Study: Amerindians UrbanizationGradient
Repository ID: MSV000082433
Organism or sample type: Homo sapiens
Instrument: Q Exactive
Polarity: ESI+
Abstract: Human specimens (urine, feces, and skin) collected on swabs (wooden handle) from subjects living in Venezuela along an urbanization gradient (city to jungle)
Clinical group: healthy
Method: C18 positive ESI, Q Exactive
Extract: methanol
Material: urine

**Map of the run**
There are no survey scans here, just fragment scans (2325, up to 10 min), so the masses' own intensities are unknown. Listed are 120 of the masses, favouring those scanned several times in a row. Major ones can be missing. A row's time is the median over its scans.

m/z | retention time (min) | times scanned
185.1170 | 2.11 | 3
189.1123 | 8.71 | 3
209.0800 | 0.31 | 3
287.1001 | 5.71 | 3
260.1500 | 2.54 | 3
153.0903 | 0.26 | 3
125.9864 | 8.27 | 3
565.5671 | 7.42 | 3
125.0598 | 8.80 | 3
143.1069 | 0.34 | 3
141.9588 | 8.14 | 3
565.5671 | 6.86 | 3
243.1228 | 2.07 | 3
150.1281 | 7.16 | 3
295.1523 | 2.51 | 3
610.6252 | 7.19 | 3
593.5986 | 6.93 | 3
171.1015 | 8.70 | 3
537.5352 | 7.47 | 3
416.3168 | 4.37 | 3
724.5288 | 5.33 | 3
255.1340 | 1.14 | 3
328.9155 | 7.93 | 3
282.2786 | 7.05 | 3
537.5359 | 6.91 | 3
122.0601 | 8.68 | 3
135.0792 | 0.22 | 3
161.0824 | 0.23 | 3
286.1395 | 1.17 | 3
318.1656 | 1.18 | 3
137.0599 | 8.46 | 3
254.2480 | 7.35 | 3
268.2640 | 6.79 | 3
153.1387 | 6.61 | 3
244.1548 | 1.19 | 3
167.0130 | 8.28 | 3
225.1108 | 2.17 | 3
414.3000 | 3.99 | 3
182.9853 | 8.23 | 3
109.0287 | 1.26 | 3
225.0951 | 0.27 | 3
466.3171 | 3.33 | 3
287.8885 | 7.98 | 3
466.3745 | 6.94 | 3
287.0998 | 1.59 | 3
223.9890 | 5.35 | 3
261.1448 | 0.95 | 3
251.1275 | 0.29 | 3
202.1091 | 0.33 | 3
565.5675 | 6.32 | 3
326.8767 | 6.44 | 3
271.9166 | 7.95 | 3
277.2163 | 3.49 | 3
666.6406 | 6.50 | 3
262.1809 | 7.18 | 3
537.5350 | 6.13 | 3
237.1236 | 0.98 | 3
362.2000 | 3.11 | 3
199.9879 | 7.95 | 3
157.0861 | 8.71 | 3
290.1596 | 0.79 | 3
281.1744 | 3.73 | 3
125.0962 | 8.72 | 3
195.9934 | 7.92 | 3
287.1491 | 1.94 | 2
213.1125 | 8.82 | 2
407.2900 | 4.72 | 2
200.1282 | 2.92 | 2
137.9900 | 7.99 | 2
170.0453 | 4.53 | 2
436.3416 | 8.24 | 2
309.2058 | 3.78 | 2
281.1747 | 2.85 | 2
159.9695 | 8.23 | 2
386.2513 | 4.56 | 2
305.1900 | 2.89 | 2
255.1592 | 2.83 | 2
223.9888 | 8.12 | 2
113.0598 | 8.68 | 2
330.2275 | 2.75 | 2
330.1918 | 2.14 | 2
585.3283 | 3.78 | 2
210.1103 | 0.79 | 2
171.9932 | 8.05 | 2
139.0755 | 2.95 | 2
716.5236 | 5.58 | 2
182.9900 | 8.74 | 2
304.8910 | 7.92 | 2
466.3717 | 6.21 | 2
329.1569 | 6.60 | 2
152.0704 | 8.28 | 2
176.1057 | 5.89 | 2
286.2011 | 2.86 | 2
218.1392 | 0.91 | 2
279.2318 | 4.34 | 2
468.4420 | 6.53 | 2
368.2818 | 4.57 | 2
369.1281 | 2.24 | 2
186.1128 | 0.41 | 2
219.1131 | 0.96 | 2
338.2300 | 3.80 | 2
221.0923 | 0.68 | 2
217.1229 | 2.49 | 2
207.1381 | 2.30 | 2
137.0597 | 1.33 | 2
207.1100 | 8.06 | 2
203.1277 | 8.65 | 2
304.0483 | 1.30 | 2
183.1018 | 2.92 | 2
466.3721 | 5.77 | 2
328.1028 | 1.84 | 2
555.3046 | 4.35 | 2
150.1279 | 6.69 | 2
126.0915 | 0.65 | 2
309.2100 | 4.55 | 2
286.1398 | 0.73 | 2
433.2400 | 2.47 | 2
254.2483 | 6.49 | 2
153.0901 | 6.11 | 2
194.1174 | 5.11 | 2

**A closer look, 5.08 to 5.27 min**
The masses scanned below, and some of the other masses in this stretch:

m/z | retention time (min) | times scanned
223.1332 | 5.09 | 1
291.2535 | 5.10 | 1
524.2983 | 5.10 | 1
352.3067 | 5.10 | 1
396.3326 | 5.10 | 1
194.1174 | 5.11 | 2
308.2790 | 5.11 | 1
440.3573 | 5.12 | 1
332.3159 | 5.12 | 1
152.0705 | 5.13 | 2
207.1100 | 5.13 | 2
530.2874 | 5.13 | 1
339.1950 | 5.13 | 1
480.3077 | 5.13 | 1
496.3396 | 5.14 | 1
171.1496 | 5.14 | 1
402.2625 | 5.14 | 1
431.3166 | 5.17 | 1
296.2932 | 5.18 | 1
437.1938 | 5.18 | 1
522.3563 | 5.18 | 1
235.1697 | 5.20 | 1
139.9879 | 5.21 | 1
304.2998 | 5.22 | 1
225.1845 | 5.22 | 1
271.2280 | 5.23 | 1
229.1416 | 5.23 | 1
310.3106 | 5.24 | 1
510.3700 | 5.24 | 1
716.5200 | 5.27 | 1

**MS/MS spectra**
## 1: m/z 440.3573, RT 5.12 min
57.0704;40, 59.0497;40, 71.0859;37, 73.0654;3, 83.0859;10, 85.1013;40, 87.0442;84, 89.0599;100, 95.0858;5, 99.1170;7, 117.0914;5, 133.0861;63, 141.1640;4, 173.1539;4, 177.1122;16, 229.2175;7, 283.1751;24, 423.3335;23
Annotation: Ion C22H50NO7+, likely [M+NH4]+ of C22H46O7; structure open. Confidence 0.99. Likely class: Organooxygen compounds.
Peak assignments: 57.0704 = C4H9+ | 59.0497 = C3H7O+ | 71.0859 = C5H11+ | 83.0859 = C6H11+ | 85.1013 = C6H13+ | 87.0442 = C4H7O2+ | 89.0599 = C4H9O2+ | 95.0858 = C7H11+ | 99.1170 = C7H15+ | 117.0914 = C6H13O2+ | 133.0861 = C6H13O3+ | 173.1539 = C10H21O2+ | 177.1122 = C8H17O4+ | 229.2175 = C14H29O2+ | 283.1751 = C12H27O7+ | 423.3335 = C22H47O7+ loss of NH3
Possible structures for C22H46O7 [M+NH4]+ (probability): CCCCCCCCCCOCCOCCOCCOCCOCCOCCO 0.44 | CC(C)CCCCCCCOCCOCCOCCOCCOCCOCCO 0.07 | other 0.49

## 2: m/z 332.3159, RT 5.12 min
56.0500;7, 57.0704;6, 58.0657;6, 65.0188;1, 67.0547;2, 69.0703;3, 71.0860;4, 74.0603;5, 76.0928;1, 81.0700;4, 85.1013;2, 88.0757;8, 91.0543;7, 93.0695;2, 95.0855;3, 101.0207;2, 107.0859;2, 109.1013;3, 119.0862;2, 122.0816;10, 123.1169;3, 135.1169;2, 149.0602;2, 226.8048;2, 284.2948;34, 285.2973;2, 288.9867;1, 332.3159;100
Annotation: Composition C19H42NO3+; not identified further. Confidence 0.97. Likely class: Organonitrogen compounds.
Peak assignments: 56.0500 = C3H6N+ | 57.0704 = C4H9+ | 58.0657 = C3H8N+ | 67.0547 = C5H7+ | 69.0703 = C5H9+ | 71.0860 = C5H11+ | 74.0603 = C3H8NO+ | 81.0700 = C6H9+ | 85.1013 = C6H13+ | 88.0757 = C4H10NO+ | 91.0543 = C7H7+ | 93.0695 = C7H9+ | 95.0855 = C7H11+ | 107.0859 = C8H11+ | 109.1013 = C8H13+ | 119.0862 = C9H11+ | 122.0816 = C4H12NO3+ | 123.1169 = C9H15+ | 135.1169 = C10H15+ | 284.2948 = C18H38NO+ loss of CH4O2 | 332.3159 = C19H42NO3+ precursor
Possible structures for C19H42NO3 [M]+ (probability): CCCCCCCCCCCCCCC[N+](O)(CCO)CCO (in silico) 0.14 | other 0.86

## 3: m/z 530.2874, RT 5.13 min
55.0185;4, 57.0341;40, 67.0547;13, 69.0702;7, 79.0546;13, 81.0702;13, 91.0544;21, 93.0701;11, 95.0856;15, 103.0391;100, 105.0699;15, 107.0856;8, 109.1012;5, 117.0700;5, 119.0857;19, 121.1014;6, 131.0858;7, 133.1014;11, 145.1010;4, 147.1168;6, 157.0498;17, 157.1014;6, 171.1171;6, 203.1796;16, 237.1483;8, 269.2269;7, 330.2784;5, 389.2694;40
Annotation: Composition C26H45NO8P+; not identified further. Confidence 0.92. Likely class: Glycerophospholipids.
Peak assignments: 55.0185 = C3H3O+ | 57.0341 = C3H5O+ | 67.0547 = C5H7+ | 69.0702 = C5H9+ | 79.0546 = C6H7+ | 81.0702 = C6H9+ | 91.0544 = C7H7+ | 93.0701 = C7H9+ | 95.0856 = C7H11+ | 103.0391 = C4H7O3+ | 105.0699 = C8H9+ | 107.0856 = C8H11+ | 109.1012 = C8H13+ | 117.0700 = C9H9+ | 119.0857 = C9H11+ | 121.1014 = C9H13+ | 131.0858 = C10H11+ | 133.1014 = C10H13+ | 145.1010 = C11H13+ | 147.1168 = C11H15+ | 157.0498 = C7H9O4+ | 157.1014 = C12H13+ | 171.1171 = C13H15+ | 203.1796 = C15H23+ | 237.1483 = C14H21O3+ | 269.2269 = C20H29+ | 330.2784 = C22H36NO+ | 389.2694 = C24H37O4+

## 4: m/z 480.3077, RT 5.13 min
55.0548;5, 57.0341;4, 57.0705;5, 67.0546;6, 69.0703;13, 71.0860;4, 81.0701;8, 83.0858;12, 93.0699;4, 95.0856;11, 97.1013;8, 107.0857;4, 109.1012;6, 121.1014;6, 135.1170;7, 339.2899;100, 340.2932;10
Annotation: [M+H]+ of LPE 18:1, C23H46NO7P (rule-based lipid annotation). Double-bond position and branching are not determined.
Peak assignments: 55.0548 = C4H7+ | 57.0341 = C3H5O+ | 57.0705 = C4H9+ | 67.0546 = C5H7+ | 69.0703 = C5H9+ | 81.0701 = C6H9+ | 83.0858 = C6H11+ | 93.0699 = C7H9+ | 95.0856 = C7H11+ | 97.1013 = C7H13+ | 109.1012 = C8H13+ | 121.1014 = C9H13+ | 135.1170 = C10H15+ | 339.2899 = C21H39O3+

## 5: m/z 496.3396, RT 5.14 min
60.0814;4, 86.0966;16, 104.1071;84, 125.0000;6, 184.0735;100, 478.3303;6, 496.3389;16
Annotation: [M+H]+ of LPC 16:0, C24H50NO7P (rule-based lipid annotation).
Peak assignments: 60.0814 = C3H10N+ | 86.0966 = C5H12N+ | 104.1071 = C5H14NO+ | 125.0000 = C2H6O4P+ | 184.0735 = C5H15NO4P+ | 478.3303 = C24H49NO6P+ loss of H2O | 496.3389 = C24H51NO7P+ precursor

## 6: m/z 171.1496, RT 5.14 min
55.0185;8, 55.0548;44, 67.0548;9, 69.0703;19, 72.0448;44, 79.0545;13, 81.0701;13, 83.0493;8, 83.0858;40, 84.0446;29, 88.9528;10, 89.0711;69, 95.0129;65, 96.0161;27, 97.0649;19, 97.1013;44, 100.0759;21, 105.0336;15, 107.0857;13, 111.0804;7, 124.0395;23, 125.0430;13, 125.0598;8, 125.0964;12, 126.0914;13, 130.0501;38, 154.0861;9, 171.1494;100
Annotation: Best ion formula, uncertain: C9H19N2O+. Confidence 0.67.
Peak assignments: 55.0185 = C3H3O+ | 55.0548 = C4H7+ | 67.0548 = C5H7+ | 69.0703 = C5H9+ | 72.0448 = C3H6NO+ loss of C6H13N | 79.0545 = C6H7+ | 81.0701 = C6H9+ loss of C3H10N2O | 83.0493 = C5H7O+ loss of C4H12N2 | 83.0858 = C6H11+ loss of C3H8N2O | 84.0446 = C4H6NO+ loss of C5H13N | 89.0711 = C3H9N2O+ loss of C6H10 | 97.0649 = C6H9O+ loss of C3H10N2 | 97.1013 = C7H13+ loss of C2H6N2O | 100.0759 = C5H10NO+ loss of C4H9N | 107.0857 = C8H11+ | 111.0804 = C7H11O+ loss of C2H8N2 | 125.0964 = C8H13O+ loss of CH6N2 | 126.0914 = C7H12NO+ loss of C2H7N | 171.1494 = C9H19N2O+ precursor

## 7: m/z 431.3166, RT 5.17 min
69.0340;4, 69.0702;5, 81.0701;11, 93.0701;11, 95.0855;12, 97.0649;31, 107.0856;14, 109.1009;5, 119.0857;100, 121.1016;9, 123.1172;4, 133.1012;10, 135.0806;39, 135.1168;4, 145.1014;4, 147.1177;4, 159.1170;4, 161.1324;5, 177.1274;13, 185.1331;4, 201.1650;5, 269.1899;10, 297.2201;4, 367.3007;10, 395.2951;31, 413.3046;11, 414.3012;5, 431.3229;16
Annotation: Composition C27H43O4+; not identified further. Confidence 0.99.
Peak assignments: 69.0340 = C4H5O+ | 69.0702 = C5H9+ | 81.0701 = C6H9+ | 93.0701 = C7H9+ | 95.0855 = C7H11+ | 97.0649 = C6H9O+ | 107.0856 = C8H11+ | 109.1009 = C8H13+ | 119.0857 = C9H11+ | 121.1016 = C9H13+ | 133.1012 = C10H13+ | 135.0806 = C9H11O+ | 135.1168 = C10H15+ | 145.1014 = C11H13+ | 147.1177 = C11H15+ | 159.1170 = C12H15+ | 161.1324 = C12H17+ | 177.1274 = C12H17O+ | 201.1650 = C15H21+ | 269.1899 = C19H25O+ | 297.2201 = C21H29O+ | 367.3007 = C26H39O+ loss of CH2O2 + H2O | 395.2951 = C27H39O2+ loss of 2 H2O | 413.3046 = C27H41O3+ loss of H2O

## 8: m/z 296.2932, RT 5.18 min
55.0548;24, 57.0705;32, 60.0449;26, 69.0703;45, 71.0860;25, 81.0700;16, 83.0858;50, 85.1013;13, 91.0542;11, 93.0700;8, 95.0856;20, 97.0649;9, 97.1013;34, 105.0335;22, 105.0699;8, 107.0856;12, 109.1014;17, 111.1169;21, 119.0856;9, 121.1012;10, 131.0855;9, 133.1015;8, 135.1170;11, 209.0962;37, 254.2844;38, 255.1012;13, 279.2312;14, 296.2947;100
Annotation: Composition C19H38NO+; not identified further. Confidence 0.98.
Peak assignments: 55.0548 = C4H7+ | 57.0705 = C4H9+ | 60.0449 = C2H6NO+ | 69.0703 = C5H9+ | 71.0860 = C5H11+ | 81.0700 = C6H9+ | 83.0858 = C6H11+ | 85.1013 = C6H13+ | 91.0542 = C7H7+ | 93.0700 = C7H9+ | 95.0856 = C7H11+ | 97.0649 = C6H9O+ | 97.1013 = C7H13+ | 105.0699 = C8H9+ | 107.0856 = C8H11+ | 109.1014 = C8H13+ | 111.1169 = C8H15+ | 119.0856 = C9H11+ | 121.1012 = C9H13+ | 133.1015 = C10H13+ | 135.1170 = C10H15+ | 254.2844 = C17H36N+ loss of C2H2O | 296.2947 = C19H38NO+ precursor

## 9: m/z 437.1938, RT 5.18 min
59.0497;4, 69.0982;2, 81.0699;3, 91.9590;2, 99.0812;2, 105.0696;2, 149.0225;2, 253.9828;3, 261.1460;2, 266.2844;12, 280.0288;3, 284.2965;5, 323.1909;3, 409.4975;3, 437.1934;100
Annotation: Best ion formula, uncertain: C24H30NaO6+. A better scan would help confirm this.

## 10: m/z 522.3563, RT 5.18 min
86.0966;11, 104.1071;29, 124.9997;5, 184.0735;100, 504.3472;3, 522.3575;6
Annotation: Lipid: LPC 18:1 (C26H52NO7P, [M+H]+).
Peak assignments: 86.0966 = C5H12N+ | 104.1071 = C5H14NO+ | 124.9997 = C2H6O4P+ | 184.0735 = C5H15NO4P+ | 522.3575 = C26H53NO7P+ precursor

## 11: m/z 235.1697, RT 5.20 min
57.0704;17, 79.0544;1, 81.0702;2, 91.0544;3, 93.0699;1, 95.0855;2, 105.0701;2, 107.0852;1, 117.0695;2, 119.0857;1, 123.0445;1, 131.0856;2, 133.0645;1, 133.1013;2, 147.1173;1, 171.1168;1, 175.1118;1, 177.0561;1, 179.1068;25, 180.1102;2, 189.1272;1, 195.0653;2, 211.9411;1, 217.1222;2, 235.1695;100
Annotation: [M+H]+ of C15H22O2; a weak lead is 3,5-Ditert-butyl-4-hydroxybenzaldehyde, CC(C)(C)c1cc(C=O)cc(C(C)(C)C)c1O or something close to it. Confidence 0.53.
Peak assignments: 57.0704 = C4H9+ | 79.0544 = C6H7+ | 81.0702 = C6H9+ | 91.0544 = C7H7+ | 93.0699 = C7H9+ | 95.0855 = C7H11+ | 105.0701 = C8H9+ | 107.0852 = C8H11+ | 117.0695 = C9H9+ | 119.0857 = C9H11+ | 123.0445 = C7H7O2+ | 131.0856 = C10H11+ | 133.0645 = C9H9O+ | 133.1013 = C10H13+ | 147.1173 = C11H15+ loss of C4H8O2 | 171.1168 = C13H15+ | 175.1118 = C12H15O+ loss of C3H8O | 179.1068 = C11H15O2+ loss of C4H8 | 189.1272 = C13H17O+ loss of C2H6O | 235.1695 = C15H23O2+ precursor
Possible structures for C15H22O2 [M+H]+ (probability): 3,5-Ditert-butyl-4-hydroxybenzaldehyde, CC(C)(C)c1cc(C=O)cc(C(C)(C)C)c1O 0.40 | 3,5-Di-tert-butylsalicylaldehyde, CC(C)(C)c1cc(C=O)c(O)c(C(C)(C)C)c1 0.06 | other 0.54

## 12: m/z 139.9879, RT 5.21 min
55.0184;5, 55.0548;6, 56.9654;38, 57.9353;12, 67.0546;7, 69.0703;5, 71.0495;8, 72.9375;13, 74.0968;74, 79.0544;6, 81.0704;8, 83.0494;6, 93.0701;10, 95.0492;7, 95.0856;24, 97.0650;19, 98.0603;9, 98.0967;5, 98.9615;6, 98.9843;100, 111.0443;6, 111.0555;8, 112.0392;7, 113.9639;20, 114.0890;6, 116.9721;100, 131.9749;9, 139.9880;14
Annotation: Likely inorganic or metal-containing ion. A better scan would help confirm this. Confidence 0.78.

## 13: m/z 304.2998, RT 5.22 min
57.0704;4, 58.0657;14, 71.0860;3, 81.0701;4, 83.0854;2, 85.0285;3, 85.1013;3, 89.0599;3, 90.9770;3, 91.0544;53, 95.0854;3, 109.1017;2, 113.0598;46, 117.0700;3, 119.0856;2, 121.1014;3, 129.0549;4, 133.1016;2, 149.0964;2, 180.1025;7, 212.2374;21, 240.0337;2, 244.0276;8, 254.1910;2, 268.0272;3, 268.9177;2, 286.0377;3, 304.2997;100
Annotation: [M]+ of C21H38N: Benzododecinium, CCCCCCCCCCCC[N+](C)(C)Cc1ccccc1, or an isomer much like it. Confidence 0.94.
Peak assignments: 57.0704 = C4H9+ | 58.0657 = C3H8N+ | 71.0860 = C5H11+ | 81.0701 = C6H9+ | 85.1013 = C6H13+ | 91.0544 = C7H7+ | 95.0854 = C7H11+ | 109.1017 = C8H13+ | 117.0700 = C9H9+ | 121.1014 = C9H13+ | 212.2374 = C14H30N+ loss of C7H8 | 304.2997 = C21H38N+ precursor

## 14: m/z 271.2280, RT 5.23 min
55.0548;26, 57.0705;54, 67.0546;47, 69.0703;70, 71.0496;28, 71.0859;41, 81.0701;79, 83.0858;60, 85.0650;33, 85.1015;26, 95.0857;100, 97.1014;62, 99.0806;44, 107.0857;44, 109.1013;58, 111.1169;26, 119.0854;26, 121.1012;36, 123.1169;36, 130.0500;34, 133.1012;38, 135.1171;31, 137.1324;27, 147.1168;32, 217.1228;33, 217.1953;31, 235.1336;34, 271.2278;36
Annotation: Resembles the [M+H]+ spectrum of FA 18:2;O (m/z 297.2424); the precursor differs by -C2H2. (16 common, 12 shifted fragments) Formula C16H30O3, [M+H]+. Treat the relationship as a lead only.
Peak assignments: 55.0548 = C4H7+ | 57.0705 = C4H9+ | 67.0546 = C5H7+ | 69.0703 = C5H9+ | 71.0496 = C4H7O+ | 71.0859 = C5H11+ | 81.0701 = C6H9+ | 83.0858 = C6H11+ | 85.0650 = C5H9O+ | 85.1015 = C6H13+ | 95.0857 = C7H11+ | 97.1014 = C7H13+ | 99.0806 = C6H11O+ | 107.0857 = C8H11+ | 109.1013 = C8H13+ | 111.1169 = C8H15+ | 119.0854 = C9H11+ | 121.1012 = C9H13+ | 123.1169 = C9H15+ | 133.1012 = C10H13+ | 135.1171 = C10H15+ | 137.1324 = C10H17+ | 147.1168 = C11H15+ | 217.1953 = C16H25+ loss of 3 H2O | 271.2278 = C16H31O3+ precursor

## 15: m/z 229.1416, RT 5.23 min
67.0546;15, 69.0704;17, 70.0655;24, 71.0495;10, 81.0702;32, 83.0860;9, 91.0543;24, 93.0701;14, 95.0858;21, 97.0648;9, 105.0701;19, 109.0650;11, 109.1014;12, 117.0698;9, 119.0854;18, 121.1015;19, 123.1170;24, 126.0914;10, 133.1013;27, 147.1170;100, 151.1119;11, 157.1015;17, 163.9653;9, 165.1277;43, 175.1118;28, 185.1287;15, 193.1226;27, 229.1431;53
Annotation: By mass alone: 123.1170 C9H15+, 70.0655 C4H8N+.

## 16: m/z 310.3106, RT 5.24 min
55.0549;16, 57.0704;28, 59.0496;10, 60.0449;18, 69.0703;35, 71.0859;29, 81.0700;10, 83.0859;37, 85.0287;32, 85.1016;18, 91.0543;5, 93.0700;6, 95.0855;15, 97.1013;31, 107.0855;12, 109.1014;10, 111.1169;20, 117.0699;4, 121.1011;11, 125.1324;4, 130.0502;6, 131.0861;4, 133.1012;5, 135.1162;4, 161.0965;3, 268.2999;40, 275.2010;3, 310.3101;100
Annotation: Composition C20H40NO+; not identified further. Confidence 1.00.
Peak assignments: 55.0549 = C4H7+ | 57.0704 = C4H9+ | 59.0496 = C3H7O+ | 60.0449 = C2H6NO+ | 69.0703 = C5H9+ | 71.0859 = C5H11+ | 81.0700 = C6H9+ | 83.0859 = C6H11+ | 85.1016 = C6H13+ | 91.0543 = C7H7+ | 93.0700 = C7H9+ | 95.0855 = C7H11+ | 97.1013 = C7H13+ | 107.0855 = C8H11+ | 109.1014 = C8H13+ | 111.1169 = C8H15+ | 121.1011 = C9H13+ | 125.1324 = C9H17+ | 133.1012 = C10H13+ | 135.1162 = C10H15+ | 268.2999 = C18H38N+ loss of C2H2O | 310.3101 = C20H40NO+ precursor

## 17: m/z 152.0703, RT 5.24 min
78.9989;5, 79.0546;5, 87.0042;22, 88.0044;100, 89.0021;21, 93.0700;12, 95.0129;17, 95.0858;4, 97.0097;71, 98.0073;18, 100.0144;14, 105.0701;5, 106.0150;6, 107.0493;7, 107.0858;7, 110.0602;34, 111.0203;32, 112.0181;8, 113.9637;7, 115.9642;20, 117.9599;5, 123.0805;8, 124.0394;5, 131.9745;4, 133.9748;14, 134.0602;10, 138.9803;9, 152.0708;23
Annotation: Best ion formula, uncertain: C8H10NO2+. Much of the strong signal is not assigned to this ion.

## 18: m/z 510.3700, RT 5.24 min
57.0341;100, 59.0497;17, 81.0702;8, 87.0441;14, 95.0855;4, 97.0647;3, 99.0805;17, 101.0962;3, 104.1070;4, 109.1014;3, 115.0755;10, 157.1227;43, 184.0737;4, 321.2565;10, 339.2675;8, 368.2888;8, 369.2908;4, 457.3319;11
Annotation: [M+H]+ of C29H52NO4P; a weak lead is CC(C)CCCC(C)C1CCC2C3CC=C4CC(OP(=O)(O)OCCN)CCC4(C)C3CCC12C or something close to it. Confidence 0.66. Likely class: Steroids and steroid derivatives. A better scan would help confirm this.
Peak assignments: 57.0341 = C3H5O+ | 59.0497 = C3H7O+ | 81.0702 = C6H9+ | 99.0805 = C6H11O+ | 321.2565 = C17H38O3P+ | 339.2675 = C17H40O4P+
Possible structures for C29H52NO4P [M+H]+ (probability): CC(C)CCCC(C)C1CCC2C3CC=C4CC(OP(=O)(O)OCCN)CCC4(C)C3CCC12C 0.29 | other 0.71

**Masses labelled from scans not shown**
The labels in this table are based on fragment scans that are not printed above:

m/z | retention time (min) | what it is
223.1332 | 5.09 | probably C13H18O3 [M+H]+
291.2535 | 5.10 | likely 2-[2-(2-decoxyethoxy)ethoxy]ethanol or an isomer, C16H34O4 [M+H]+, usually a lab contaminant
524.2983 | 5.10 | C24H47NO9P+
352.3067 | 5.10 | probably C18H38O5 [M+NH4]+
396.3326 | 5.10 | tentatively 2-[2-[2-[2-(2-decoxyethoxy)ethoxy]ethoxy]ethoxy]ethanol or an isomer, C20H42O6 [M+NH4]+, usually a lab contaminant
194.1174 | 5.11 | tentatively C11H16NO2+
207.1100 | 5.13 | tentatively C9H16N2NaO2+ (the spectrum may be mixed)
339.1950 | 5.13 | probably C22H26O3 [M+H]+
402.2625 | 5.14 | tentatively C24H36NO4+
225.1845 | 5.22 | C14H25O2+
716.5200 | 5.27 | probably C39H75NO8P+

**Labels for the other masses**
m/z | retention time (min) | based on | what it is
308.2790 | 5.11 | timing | probably [M+NH4]+ of the molecule that gives 291.2535 (likely 2-[2-(2-decoxyethoxy)ethoxy]ethanol or an isomer), usually a lab contaminant
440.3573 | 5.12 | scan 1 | probably C22H46O7 [M+NH4]+
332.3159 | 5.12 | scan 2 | C19H42NO3+
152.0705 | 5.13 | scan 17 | tentatively C8H10NO2+ (the spectrum may be mixed)
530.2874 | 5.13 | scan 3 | C26H45NO8P+
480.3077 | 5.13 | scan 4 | LPE 18:1, C23H46NO7P [M+H]+
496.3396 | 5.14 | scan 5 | LPC 16:0, C24H50NO7P [M+H]+
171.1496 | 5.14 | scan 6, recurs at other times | tentatively C9H19N2O+ (perhaps background, or a peak's tail)
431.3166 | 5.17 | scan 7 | C27H43O4+
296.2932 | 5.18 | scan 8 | C19H38NO+
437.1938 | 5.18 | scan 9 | tentatively C24H30NaO6+
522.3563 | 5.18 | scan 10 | LPC 18:1, C26H52NO7P [M+H]+
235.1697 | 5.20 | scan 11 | tentatively 3,5-Ditert-butyl-4-hydroxybenzaldehyde or an isomer, C15H22O2 [M+H]+, usually a lab contaminant
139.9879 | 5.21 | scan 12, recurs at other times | probably an inorganic or metal-containing ion (perhaps background, or a peak's tail)
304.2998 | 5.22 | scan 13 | Benzododecinium or an isomer, C21H38N [M]+, usually a lab contaminant
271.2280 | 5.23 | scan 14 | probably C16H30O3 [M+H]+
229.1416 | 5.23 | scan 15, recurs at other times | no label (perhaps background, or a peak's tail)
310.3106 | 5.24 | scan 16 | C20H40NO+
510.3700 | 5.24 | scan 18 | tentatively CC(C)CCCC(C)C1CCC2C3CC=C4CC(OP(=O)(O)OCCN)CCC4(C)C3CCC12C or an isomer, C29H52NO4P [M+H]+

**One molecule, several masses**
- At 5.10 min, 2 masses probably come from one molecule, likely 2-[2-(2-decoxyethoxy)ethoxy]ethanol or an isomer (C16H34O4), usually a lab contaminant: 291.2535 [M+H]+ and 308.2790 [M+NH4]+.